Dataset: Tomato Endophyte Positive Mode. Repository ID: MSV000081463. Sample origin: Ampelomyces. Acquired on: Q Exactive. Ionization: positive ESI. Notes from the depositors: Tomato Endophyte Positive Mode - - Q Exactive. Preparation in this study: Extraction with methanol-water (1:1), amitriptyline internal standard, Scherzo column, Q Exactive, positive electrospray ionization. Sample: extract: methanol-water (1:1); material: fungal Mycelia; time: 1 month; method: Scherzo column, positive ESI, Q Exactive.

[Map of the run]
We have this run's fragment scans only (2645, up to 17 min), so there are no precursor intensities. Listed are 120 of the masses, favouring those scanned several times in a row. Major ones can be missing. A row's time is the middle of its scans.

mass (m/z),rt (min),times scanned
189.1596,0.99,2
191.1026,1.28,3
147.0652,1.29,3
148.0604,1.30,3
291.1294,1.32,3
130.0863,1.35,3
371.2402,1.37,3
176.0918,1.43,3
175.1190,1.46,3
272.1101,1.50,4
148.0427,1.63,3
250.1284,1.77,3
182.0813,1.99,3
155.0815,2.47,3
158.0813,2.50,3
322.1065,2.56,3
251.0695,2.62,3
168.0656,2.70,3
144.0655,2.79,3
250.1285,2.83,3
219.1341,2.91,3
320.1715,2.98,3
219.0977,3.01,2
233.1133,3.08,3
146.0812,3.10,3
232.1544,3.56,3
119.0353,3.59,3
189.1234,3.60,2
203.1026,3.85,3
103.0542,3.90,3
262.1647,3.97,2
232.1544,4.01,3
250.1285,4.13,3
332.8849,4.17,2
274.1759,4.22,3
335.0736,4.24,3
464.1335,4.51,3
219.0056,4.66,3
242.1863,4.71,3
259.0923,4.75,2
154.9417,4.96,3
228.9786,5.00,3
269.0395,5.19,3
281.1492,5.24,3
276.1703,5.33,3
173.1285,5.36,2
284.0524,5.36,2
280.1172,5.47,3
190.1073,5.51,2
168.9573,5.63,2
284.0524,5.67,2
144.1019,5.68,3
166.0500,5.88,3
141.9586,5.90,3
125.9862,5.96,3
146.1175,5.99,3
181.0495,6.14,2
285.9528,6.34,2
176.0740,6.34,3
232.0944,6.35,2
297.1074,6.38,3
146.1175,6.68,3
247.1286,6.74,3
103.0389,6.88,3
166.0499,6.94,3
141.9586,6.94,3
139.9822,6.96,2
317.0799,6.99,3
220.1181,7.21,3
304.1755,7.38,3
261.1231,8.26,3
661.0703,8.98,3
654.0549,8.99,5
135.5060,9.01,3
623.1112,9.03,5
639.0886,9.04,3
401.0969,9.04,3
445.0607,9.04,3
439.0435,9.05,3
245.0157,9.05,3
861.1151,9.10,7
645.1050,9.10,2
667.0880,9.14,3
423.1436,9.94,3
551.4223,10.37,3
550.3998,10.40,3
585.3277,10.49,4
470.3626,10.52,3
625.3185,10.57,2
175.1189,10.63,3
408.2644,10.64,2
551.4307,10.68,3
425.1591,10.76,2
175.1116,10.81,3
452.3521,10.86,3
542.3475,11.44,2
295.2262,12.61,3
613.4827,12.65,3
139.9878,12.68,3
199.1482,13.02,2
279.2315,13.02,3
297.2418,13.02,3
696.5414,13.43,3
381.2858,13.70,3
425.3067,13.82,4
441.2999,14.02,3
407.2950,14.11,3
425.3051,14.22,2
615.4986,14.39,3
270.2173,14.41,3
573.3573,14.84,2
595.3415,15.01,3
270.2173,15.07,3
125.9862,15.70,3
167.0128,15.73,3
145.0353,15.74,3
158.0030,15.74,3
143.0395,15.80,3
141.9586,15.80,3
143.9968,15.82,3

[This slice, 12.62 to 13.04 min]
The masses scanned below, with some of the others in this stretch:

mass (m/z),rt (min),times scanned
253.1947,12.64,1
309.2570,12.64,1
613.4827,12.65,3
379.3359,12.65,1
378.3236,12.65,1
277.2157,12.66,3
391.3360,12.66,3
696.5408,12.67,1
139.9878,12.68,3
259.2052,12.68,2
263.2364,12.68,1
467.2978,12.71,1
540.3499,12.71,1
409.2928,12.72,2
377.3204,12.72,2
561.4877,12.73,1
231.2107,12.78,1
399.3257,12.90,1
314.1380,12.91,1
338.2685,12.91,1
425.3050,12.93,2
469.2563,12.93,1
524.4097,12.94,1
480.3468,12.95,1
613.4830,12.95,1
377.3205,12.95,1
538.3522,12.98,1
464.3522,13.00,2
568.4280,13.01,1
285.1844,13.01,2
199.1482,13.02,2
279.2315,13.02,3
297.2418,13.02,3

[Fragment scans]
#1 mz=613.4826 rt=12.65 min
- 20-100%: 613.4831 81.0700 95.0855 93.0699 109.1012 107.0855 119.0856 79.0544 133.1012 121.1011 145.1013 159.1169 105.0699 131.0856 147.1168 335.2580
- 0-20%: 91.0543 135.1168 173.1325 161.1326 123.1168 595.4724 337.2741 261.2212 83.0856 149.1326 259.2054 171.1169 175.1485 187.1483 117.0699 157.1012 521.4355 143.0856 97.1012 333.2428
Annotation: Ion formula C39H65O5+; adduct and structure open. Class: Glycerolipids.
Peak assignments:
- 613.4831 C39H65O5+ precursor
- 595.4724 C39H63O4+
- 521.4355 C36H57O2+
- 337.2741 C21H37O3+
- 335.2580 C21H35O3+
- 333.2428 C21H33O3+
- 261.2212 C18H29O+
- 259.2054 C18H27O+
- 187.1483 C14H19+
- 175.1485 C13H19+
- 173.1325 C13H17+
- 171.1169 C13H15+
- 161.1326 C12H17+
- 159.1169 C12H15+
- 157.1012 C12H13+
- 149.1326 C11H17+
- 147.1168 C11H15+
- 145.1013 C11H13+
- 143.0856 C11H11+
- 135.1168 C10H15+
- 133.1012 C10H13+
- 131.0856 C10H11+
- 123.1168 C9H15+
- 121.1011 C9H13+
- 119.0856 C9H11+
- 117.0699 C9H9+
- 109.1012 C8H13+
- 107.0855 C8H11+
- 105.0699 C8H9+
- 97.1012 C7H13+
- 95.0855 C7H11+
- 93.0699 C7H9+
- 91.0543 C7H7+
- 83.0856 C6H11+
- 81.0700 C6H9+
- 79.0544 C6H7+

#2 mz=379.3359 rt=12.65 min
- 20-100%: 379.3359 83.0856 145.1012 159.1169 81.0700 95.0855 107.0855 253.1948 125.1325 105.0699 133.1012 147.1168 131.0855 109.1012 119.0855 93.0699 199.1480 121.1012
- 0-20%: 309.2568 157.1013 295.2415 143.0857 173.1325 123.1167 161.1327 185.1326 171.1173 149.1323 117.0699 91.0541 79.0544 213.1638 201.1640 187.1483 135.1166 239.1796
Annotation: Ion formula C28H43+; adduct and structure open. Class: Steroids and steroid derivatives.
Peak assignments:
- 379.3359 C28H43+ precursor
- 309.2568 C23H33+
- 295.2415 C22H31+
- 253.1948 C19H25+
- 239.1796 C18H23+
- 213.1638 C16H21+
- 201.1640 C15H21+
- 199.1480 C15H19+
- 187.1483 C14H19+
- 185.1326 C14H17+
- 173.1325 C13H17+
- 171.1173 C13H15+
- 161.1327 C12H17+
- 159.1169 C12H15+
- 157.1013 C12H13+
- 149.1323 C11H17+
- 147.1168 C11H15+
- 145.1012 C11H13+
- 143.0857 C11H11+
- 135.1166 C10H15+
- 133.1012 C10H13+
- 131.0855 C10H11+
- 125.1325 C9H17+
- 123.1167 C9H15+
- 121.1012 C9H13+
- 119.0855 C9H11+
- 117.0699 C9H9+
- 109.1012 C8H13+
- 107.0855 C8H11+
- 105.0699 C8H9+
- 95.0855 C7H11+
- 93.0699 C7H9+
- 91.0541 C7H7+
- 83.0856 C6H11+
- 81.0700 C6H9+
- 79.0544 C6H7+

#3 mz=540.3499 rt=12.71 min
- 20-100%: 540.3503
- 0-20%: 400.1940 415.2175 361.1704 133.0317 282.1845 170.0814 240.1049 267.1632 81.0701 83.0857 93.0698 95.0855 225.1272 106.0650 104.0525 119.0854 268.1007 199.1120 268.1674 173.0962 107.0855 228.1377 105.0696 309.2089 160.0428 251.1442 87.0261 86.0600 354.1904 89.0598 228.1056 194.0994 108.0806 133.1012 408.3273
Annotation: Candidate ion formulas, none certain: C33H50NO3S+ 0.63. If right, neutral C33H49NO3S, [M+H]+. Assuming C33H50NO3S+: peaks explained: 400.1940 C23H30NO3S+, 354.1904 C22H28NOS+, 282.1845 C19H24NO+, 268.1007 C13H18NO3S+, 251.1442 C18H19O+, 240.1049 C12H18NO2S+, 228.1377 C15H18NO+, 228.1056 C11H18NO2S+, 225.1272 C16H17O+, 199.1120 C14H15O+, 194.0994 C11H16NS+, 173.0962 C12H13O+, 170.0814 C8H12NO3+, 160.0428 C6H10NO2S+, 133.0317 C5H9O2S+, 119.0854 C9H11+, 108.0806 C7H10N+, 107.0855 C8H11+, 106.0650 C7H8N+, 105.0696 C8H9+, 104.0525 C4H10NS+, 95.0855 C7H11+, 93.0698 C7H9+, 87.0261 C4H7S+, 86.0600 C4H8NO+, 83.0857 C6H11+, 81.0701 C6H9+. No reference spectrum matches.

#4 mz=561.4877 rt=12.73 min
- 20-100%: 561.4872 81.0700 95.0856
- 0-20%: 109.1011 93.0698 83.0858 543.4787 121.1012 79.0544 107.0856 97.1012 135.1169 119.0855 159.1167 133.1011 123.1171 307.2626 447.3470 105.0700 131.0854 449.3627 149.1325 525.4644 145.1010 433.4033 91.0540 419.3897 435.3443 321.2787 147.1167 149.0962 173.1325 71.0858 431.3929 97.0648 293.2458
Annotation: Ion formula C36H65O4+; adduct and structure open. Class: Fatty Acyls.
Peak assignments:
- 561.4872 C36H65O4+ precursor
- 543.4787 C36H63O3+
- 525.4644 C36H61O2+
- 449.3627 C28H49O4+
- 447.3470 C28H47O4+
- 433.4033 C29H53O2+
- 419.3897 C28H51O2+
- 321.2787 C21H37O2+
- 307.2626 C20H35O2+
- 173.1325 C13H17+
- 159.1167 C12H15+
- 149.1325 C11H17+
- 149.0962 C10H13O+
- 147.1167 C11H15+
- 145.1010 C11H13+
- 135.1169 C10H15+
- 133.1011 C10H13+
- 131.0854 C10H11+
- 123.1171 C9H15+
- 121.1012 C9H13+
- 119.0855 C9H11+
- 109.1011 C8H13+
- 107.0856 C8H11+
- 105.0700 C8H9+
- 97.1012 C7H13+
- 97.0648 C6H9O+
- 95.0856 C7H11+
- 93.0698 C7H9+
- 91.0540 C7H7+
- 83.0858 C6H11+
- 81.0700 C6H9+
- 79.0544 C6H7+
- 71.0858 C5H11+

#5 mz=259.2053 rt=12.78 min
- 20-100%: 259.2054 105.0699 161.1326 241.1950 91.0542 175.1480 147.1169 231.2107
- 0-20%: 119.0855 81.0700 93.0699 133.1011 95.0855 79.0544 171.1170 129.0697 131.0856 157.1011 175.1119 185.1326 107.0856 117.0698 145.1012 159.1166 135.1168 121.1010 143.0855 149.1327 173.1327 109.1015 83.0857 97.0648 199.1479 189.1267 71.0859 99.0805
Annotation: Ion formula C18H27O+; adduct and structure open. Class: Fatty Acyls.
Peak assignments:
- 259.2054 C18H27O+ precursor
- 241.1950 C18H25+
- 231.2107 C17H27+
- 199.1479 C15H19+
- 189.1267 C13H17O+
- 185.1326 C14H17+
- 175.1480 C13H19+
- 175.1119 C12H15O+
- 173.1327 C13H17+
- 171.1170 C13H15+
- 161.1326 C12H17+
- 159.1166 C12H15+
- 157.1011 C12H13+
- 149.1327 C11H17+
- 147.1169 C11H15+
- 145.1012 C11H13+
- 143.0855 C11H11+
- 135.1168 C10H15+
- 133.1011 C10H13+
- 131.0856 C10H11+
- 129.0697 C10H9+
- 121.1010 C9H13+
- 119.0855 C9H11+
- 117.0698 C9H9+
- 109.1015 C8H13+
- 107.0856 C8H11+
- 105.0699 C8H9+
- 99.0805 C6H11O+
- 97.0648 C6H9O+
- 95.0855 C7H11+
- 93.0699 C7H9+
- 91.0542 C7H7+
- 83.0857 C6H11+
- 81.0700 C6H9+
- 79.0544 C6H7+
- 71.0859 C5H11+

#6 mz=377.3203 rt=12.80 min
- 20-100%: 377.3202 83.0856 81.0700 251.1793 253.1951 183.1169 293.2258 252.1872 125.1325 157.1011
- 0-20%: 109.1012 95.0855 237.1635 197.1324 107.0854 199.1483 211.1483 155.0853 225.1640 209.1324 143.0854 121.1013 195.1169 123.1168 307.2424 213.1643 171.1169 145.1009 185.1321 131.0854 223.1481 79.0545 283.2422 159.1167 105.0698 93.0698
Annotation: Ion formula C28H41+; adduct and structure open. Class: Steroids and steroid derivatives.
Peak assignments:
- 377.3202 C28H41+ precursor
- 307.2424 C23H31+
- 293.2258 C22H29+
- 283.2422 C21H31+
- 253.1951 C19H25+
- 252.1872 C19H24+•
- 251.1793 C19H23+
- 237.1635 C18H21+
- 225.1640 C17H21+
- 223.1481 C17H19+
- 213.1643 C16H21+
- 211.1483 C16H19+
- 209.1324 C16H17+
- 199.1483 C15H19+
- 197.1324 C15H17+
- 195.1169 C15H15+
- 185.1321 C14H17+
- 183.1169 C14H15+
- 171.1169 C13H15+
- 159.1167 C12H15+
- 157.1011 C12H13+
- 155.0853 C12H11+
- 145.1009 C11H13+
- 143.0854 C11H11+
- 131.0854 C10H11+
- 125.1325 C9H17+
- 123.1168 C9H15+
- 121.1013 C9H13+
- 109.1012 C8H13+
- 107.0854 C8H11+
- 105.0698 C8H9+
- 95.0855 C7H11+
- 93.0698 C7H9+
- 83.0856 C6H11+
- 81.0700 C6H9+
- 79.0545 C6H7+
Possible structures (probability):
- CC(C)C(C)C=CC(C)C1CCC2C3=CC=C4C=CCCC4(C)C3=CCC21C as [M+H]+ (0.10)
- 1alpha-hydroxyvitamin D2, C=C1C(=CC=C2CCCC3(C)C2CCC3C(C)C=CC(C)C(C)C)CC(O)CC1O as [M+H-2H2O]+ (0.03)
- other (0.87)

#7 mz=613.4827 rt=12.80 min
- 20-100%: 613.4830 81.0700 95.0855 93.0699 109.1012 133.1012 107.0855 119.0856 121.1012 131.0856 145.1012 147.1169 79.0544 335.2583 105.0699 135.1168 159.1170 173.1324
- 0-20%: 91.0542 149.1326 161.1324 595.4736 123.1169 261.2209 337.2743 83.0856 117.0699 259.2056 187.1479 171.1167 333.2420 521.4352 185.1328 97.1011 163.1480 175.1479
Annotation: Ion formula C39H65O5+; adduct and structure open. Class: Glycerolipids.
Peak assignments:
- 613.4830 C39H65O5+ precursor
- 595.4736 C39H63O4+
- 521.4352 C36H57O2+
- 337.2743 C21H37O3+
- 335.2583 C21H35O3+
- 333.2420 C21H33O3+
- 261.2209 C18H29O+
- 259.2056 C18H27O+
- 187.1479 C14H19+
- 185.1328 C14H17+
- 175.1479 C13H19+
- 173.1324 C13H17+
- 171.1167 C13H15+
- 163.1480 C12H19+
- 161.1324 C12H17+
- 159.1170 C12H15+
- 149.1326 C11H17+
- 147.1169 C11H15+
- 145.1012 C11H13+
- 135.1168 C10H15+
- 133.1012 C10H13+
- 131.0856 C10H11+
- 123.1169 C9H15+
- 121.1012 C9H13+
- 119.0856 C9H11+
- 117.0699 C9H9+
- 109.1012 C8H13+
- 107.0855 C8H11+
- 105.0699 C8H9+
- 97.1011 C7H13+
- 95.0855 C7H11+
- 93.0699 C7H9+
- 91.0542 C7H7+
- 83.0856 C6H11+
- 81.0700 C6H9+
- 79.0544 C6H7+

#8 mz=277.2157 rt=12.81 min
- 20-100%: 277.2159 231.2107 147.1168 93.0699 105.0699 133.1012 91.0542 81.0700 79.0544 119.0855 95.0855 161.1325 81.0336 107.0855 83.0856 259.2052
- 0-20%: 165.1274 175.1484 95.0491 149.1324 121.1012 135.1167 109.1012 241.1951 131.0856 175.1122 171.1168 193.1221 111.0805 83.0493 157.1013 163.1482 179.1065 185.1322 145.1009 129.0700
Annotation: Ion formula C18H29O2+; adduct and structure open.
Peak assignments:
- 277.2159 C18H29O2+ precursor
- 259.2052 C18H27O+
- 241.1951 C18H25+
- 231.2107 C17H27+
- 193.1221 C12H17O2+
- 179.1065 C11H15O2+
- 175.1484 C13H19+
- 175.1122 C12H15O+
- 165.1274 C11H17O+
- 163.1482 C12H19+
- 161.1325 C12H17+
- 149.1324 C11H17+
- 147.1168 C11H15+
- 145.1009 C11H13+
- 135.1167 C10H15+
- 133.1012 C10H13+
- 131.0856 C10H11+
- 129.0700 C10H9+
- 121.1012 C9H13+
- 119.0855 C9H11+
- 111.0805 C7H11O+
- 109.1012 C8H13+
- 107.0855 C8H11+
- 105.0699 C8H9+
- 95.0855 C7H11+
- 95.0491 C6H7O+
- 93.0699 C7H9+
- 91.0542 C7H7+
- 83.0856 C6H11+
- 83.0493 C5H7O+
- 81.0700 C6H9+
- 81.0336 C5H5O+
- 79.0544 C6H7+

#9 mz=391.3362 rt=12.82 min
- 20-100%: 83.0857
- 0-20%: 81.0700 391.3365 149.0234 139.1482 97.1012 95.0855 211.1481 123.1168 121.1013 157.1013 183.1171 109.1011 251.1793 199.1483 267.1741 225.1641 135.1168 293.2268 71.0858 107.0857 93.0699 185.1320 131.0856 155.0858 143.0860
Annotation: Ion formula probably C29H43+.
Peak assignments:
- 391.3365 C29H43+ precursor
- 211.1481 C16H19+
- 139.1482 C10H19+
- 97.1012 C7H13+
- 95.0855 C7H11+
- 83.0857 C6H11+
- 81.0700 C6H9+

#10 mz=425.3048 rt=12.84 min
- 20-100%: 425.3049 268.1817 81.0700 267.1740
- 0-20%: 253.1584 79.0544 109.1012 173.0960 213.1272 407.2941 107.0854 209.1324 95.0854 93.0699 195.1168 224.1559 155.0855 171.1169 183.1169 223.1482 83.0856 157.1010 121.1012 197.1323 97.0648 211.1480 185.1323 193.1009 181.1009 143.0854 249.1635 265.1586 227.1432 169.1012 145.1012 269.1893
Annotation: Ion formula C28H41O3+; adduct and structure open. Class: Steroids and steroid derivatives.
Peak assignments:
- 425.3049 C28H41O3+ precursor
- 407.2941 C28H39O2+
- 269.1893 C19H25O+
- 268.1817 C19H24O+•
- 267.1740 C19H23O+
- 265.1586 C19H21O+
- 253.1584 C18H21O+
- 249.1635 C19H21+
- 227.1432 C16H19O+
- 224.1559 C17H20+•
- 223.1482 C17H19+
- 213.1272 C15H17O+
- 211.1480 C16H19+
- 209.1324 C16H17+
- 197.1323 C15H17+
- 195.1168 C15H15+
- 193.1009 C15H13+
- 185.1323 C14H17+
- 183.1169 C14H15+
- 181.1009 C14H13+
- 173.0960 C12H13O+
- 171.1169 C13H15+
- 169.1012 C13H13+
- 157.1010 C12H13+
- 155.0855 C12H11+
- 145.1012 C11H13+
- 143.0854 C11H11+
- 121.1012 C9H13+
- 109.1012 C8H13+
- 107.0854 C8H11+
- 97.0648 C6H9O+
- 95.0854 C7H11+
- 93.0699 C7H9+
- 83.0856 C6H11+
- 81.0700 C6H9+
- 79.0544 C6H7+

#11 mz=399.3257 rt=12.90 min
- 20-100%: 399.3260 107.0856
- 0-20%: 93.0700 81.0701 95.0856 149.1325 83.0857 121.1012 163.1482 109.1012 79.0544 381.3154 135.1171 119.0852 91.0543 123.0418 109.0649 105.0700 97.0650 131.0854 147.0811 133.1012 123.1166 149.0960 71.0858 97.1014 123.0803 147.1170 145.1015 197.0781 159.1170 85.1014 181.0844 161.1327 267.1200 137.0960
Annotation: Ion formula C27H43O2+; adduct and structure open.
Peak assignments:
- 399.3260 C27H43O2+ precursor
- 381.3154 C27H41O+
- 163.1482 C12H19+
- 161.1327 C12H17+
- 159.1170 C12H15+
- 149.1325 C11H17+
- 149.0960 C10H13O+
- 147.1170 C11H15+
- 147.0811 C10H11O+
- 145.1015 C11H13+
- 137.0960 C9H13O+
- 135.1171 C10H15+
- 133.1012 C10H13+
- 131.0854 C10H11+
- 123.1166 C9H15+
- 123.0803 C8H11O+
- 121.1012 C9H13+
- 119.0852 C9H11+
- 109.1012 C8H13+
- 109.0649 C7H9O+
- 107.0856 C8H11+
- 105.0700 C8H9+
- 97.1014 C7H13+
- 97.0650 C6H9O+
- 95.0856 C7H11+
- 93.0700 C7H9+
- 91.0543 C7H7+
- 85.1014 C6H13+
- 83.0857 C6H11+
- 81.0701 C6H9+
- 79.0544 C6H7+
- 71.0858 C5H11+

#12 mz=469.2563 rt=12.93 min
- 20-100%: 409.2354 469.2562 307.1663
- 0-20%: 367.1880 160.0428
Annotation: [M+Na]+ of C26H38O6; best candidate, uncertain: CCC(C)C(=O)OC1CC(C)C=C2C=CC(C)C(CCC3CC(OC(C)=O)CC(=O)O3)C21.
Peak assignments:
- 469.2562 C26H38NaO6+ precursor
- 409.2354 C24H34NaO4+
- 367.1880 C21H28NaO4+
- 307.1663 C19H24NaO2+
Possible structures for C26H38O6 [M+Na]+ (probability):
- CCC(C)C(=O)OC1CC(C)C=C2C=CC(C)C(CCC3CC(OC(C)=O)CC(=O)O3)C21 (0.60)
- other (0.40)

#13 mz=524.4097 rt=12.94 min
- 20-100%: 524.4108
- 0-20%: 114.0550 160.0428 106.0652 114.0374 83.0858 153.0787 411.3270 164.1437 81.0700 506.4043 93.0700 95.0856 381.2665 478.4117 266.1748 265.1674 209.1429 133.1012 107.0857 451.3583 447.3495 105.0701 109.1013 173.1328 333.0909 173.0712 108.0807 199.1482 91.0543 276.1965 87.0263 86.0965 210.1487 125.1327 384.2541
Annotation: Ion formula probably C34H54NO3+.
Peak assignments:
- 524.4108 C34H54NO3+ precursor
- 451.3583 C31H47O2+
- 447.3495 C31H45NO+•
- 411.3270 C28H43O2+
- 384.2541 C24H34NO3+
- 381.2665 C25H35NO2+•
- 276.1965 C17H26NO2+
- 266.1748 C15H24NO3+
- 265.1674 C15H23NO3+•
- 210.1487 C12H20NO2+
- 199.1482 C15H19+
- 173.1328 C13H17+
- 164.1437 C11H18N+
- 153.0787 C8H11NO2+•
- 133.1012 C10H13+
- 125.1327 C9H17+
- 114.0550 C5H8NO2+
- 109.1013 C8H13+
- 108.0807 C7H10N+
- 107.0857 C8H11+
- 106.0652 C7H8N+
- 105.0701 C8H9+
- 95.0856 C7H11+
- 93.0700 C7H9+
- 91.0543 C7H7+
- 86.0965 C5H12N+
- 83.0858 C6H11+
- 81.0700 C6H9+

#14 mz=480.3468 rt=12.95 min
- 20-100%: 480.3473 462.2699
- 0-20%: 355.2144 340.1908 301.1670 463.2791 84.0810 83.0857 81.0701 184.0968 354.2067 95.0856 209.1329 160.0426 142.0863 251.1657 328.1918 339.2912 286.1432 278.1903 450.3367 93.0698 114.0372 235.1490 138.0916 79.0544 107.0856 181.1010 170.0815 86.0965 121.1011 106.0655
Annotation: By mass alone: 142.0863 C7H12NO2+, 95.0856 C7H11+, 84.0810 C5H10N+, 83.0857 C6H11+, 81.0701 C6H9+. No formula scored well. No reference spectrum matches.

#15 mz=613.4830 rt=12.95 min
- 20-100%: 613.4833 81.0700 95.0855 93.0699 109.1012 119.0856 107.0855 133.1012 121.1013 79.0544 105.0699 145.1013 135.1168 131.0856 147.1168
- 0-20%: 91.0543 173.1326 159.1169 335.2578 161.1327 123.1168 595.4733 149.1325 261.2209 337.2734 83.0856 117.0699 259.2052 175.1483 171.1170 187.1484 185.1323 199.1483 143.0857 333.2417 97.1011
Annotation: C39H65O5+; most likely C39H64O5 as [M+H]+. No structure assigned. Class: Glycerolipids.
Peak assignments:
- 613.4833 C39H65O5+ precursor
- 595.4733 C39H63O4+
- 337.2734 C21H37O3+
- 335.2578 C21H35O3+
- 333.2417 C21H33O3+
- 261.2209 C18H29O+
- 259.2052 C18H27O+
- 199.1483 C15H19+
- 187.1484 C14H19+
- 185.1323 C14H17+
- 175.1483 C13H19+
- 173.1326 C13H17+
- 171.1170 C13H15+
- 161.1327 C12H17+
- 159.1169 C12H15+
- 149.1325 C11H17+
- 147.1168 C11H15+
- 145.1013 C11H13+
- 143.0857 C11H11+
- 135.1168 C10H15+
- 133.1012 C10H13+
- 131.0856 C10H11+
- 123.1168 C9H15+
- 121.1013 C9H13+
- 119.0856 C9H11+
- 117.0699 C9H9+
- 109.1012 C8H13+
- 107.0855 C8H11+
- 105.0699 C8H9+
- 97.1011 C7H13+
- 95.0855 C7H11+
- 93.0699 C7H9+
- 91.0543 C7H7+
- 83.0856 C6H11+
- 81.0700 C6H9+
- 79.0544 C6H7+

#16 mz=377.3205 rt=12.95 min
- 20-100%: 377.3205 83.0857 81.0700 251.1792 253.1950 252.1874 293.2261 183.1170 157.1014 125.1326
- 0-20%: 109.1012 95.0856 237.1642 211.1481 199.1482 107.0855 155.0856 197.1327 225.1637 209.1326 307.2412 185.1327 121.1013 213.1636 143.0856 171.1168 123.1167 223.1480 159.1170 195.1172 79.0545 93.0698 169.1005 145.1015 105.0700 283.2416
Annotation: Ion formula C28H41+; adduct and structure open. Class: Steroids and steroid derivatives.
Peak assignments:
- 377.3205 C28H41+ precursor
- 307.2412 C23H31+
- 293.2261 C22H29+
- 283.2416 C21H31+
- 253.1950 C19H25+
- 252.1874 C19H24+•
- 251.1792 C19H23+
- 237.1642 C18H21+
- 225.1637 C17H21+
- 223.1480 C17H19+
- 213.1636 C16H21+
- 211.1481 C16H19+
- 209.1326 C16H17+
- 199.1482 C15H19+
- 197.1327 C15H17+
- 195.1172 C15H15+
- 185.1327 C14H17+
- 183.1170 C14H15+
- 171.1168 C13H15+
- 169.1005 C13H13+
- 159.1170 C12H15+
- 157.1014 C12H13+
- 155.0856 C12H11+
- 145.1015 C11H13+
- 143.0856 C11H11+
- 125.1326 C9H17+
- 123.1167 C9H15+
- 121.1013 C9H13+
- 109.1012 C8H13+
- 107.0855 C8H11+
- 105.0700 C8H9+
- 95.0856 C7H11+
- 93.0698 C7H9+
- 83.0857 C6H11+
- 81.0700 C6H9+
- 79.0545 C6H7+
Possible structures (probability):
- CC(C)C(C)C=CC(C)C1CCC2C3=CC=C4C=CCCC4(C)C3=CCC21C as [M+H]+ (0.10)
- 1alpha-hydroxyvitamin D2, C=C1C(=CC=C2CCCC3(C)C2CCC3C(C)C=CC(C)C(C)C)CC(O)CC1O as [M+H-2H2O]+ (0.03)
- other (0.87)

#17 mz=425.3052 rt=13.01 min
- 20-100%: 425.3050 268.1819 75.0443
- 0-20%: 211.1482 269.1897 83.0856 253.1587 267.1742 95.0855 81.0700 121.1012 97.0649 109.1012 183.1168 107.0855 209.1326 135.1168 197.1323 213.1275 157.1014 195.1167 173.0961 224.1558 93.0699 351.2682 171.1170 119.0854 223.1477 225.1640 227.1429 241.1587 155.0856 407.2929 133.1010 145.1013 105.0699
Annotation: Ion formula C28H41O3+; adduct and structure open. Class: Steroids and steroid derivatives.
Peak assignments:
- 425.3050 C28H41O3+ precursor
- 407.2929 C28H39O2+
- 351.2682 C25H35O+
- 269.1897 C19H25O+
- 268.1819 C19H24O+•
- 267.1742 C19H23O+
- 253.1587 C18H21O+
- 241.1587 C17H21O+
- 227.1429 C16H19O+
- 225.1640 C17H21+
- 224.1558 C17H20+•
- 223.1477 C17H19+
- 213.1275 C15H17O+
- 211.1482 C16H19+
- 209.1326 C16H17+
- 197.1323 C15H17+
- 195.1167 C15H15+
- 183.1168 C14H15+
- 173.0961 C12H13O+
- 171.1170 C13H15+
- 157.1014 C12H13+
- 155.0856 C12H11+
- 145.1013 C11H13+
- 135.1168 C10H15+
- 133.1010 C10H13+
- 121.1012 C9H13+
- 119.0854 C9H11+
- 109.1012 C8H13+
- 107.0855 C8H11+
- 105.0699 C8H9+
- 97.0649 C6H9O+
- 95.0855 C7H11+
- 93.0699 C7H9+
- 83.0856 C6H11+
- 81.0700 C6H9+
- 75.0443 C3H7O2+

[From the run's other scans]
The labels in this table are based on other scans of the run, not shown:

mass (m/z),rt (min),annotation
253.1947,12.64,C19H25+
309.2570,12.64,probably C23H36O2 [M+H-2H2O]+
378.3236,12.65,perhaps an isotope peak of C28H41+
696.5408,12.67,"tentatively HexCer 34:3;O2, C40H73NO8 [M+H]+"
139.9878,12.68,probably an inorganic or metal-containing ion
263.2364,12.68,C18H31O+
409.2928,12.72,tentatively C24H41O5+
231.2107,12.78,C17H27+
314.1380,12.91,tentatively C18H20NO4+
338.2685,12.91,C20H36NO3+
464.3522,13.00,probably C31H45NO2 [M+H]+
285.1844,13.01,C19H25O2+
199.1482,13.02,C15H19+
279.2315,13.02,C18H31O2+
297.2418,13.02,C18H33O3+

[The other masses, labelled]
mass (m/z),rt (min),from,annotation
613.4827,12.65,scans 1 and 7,C39H65O5+
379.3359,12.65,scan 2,C28H43+
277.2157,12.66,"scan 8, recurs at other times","C18H29O2+ (perhaps background, or a peak's tail)"
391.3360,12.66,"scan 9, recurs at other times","tentatively C29H43+ (perhaps background, or a peak's tail)"
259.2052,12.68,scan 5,C18H27O+
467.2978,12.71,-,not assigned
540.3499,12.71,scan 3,not assigned
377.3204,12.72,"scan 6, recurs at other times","C28H41+ (perhaps background, or a peak's tail)"
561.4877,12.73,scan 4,C36H65O4+
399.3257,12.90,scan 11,C27H43O2+
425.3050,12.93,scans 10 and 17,C28H41O3+
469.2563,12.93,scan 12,"tentatively CCC(C)C(=O)OC1CC(C)C=C2C=CC(C)C(CCC3CC(OC(C)=O)CC(=O)O3)C21, C26H38O6 [M+Na]+"
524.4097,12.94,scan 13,tentatively C34H54NO3+
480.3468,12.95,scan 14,not assigned
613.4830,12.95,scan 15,probably C39H64O5 [M+H]+
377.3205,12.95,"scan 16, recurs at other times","C28H41+ (perhaps background, or a peak's tail)"
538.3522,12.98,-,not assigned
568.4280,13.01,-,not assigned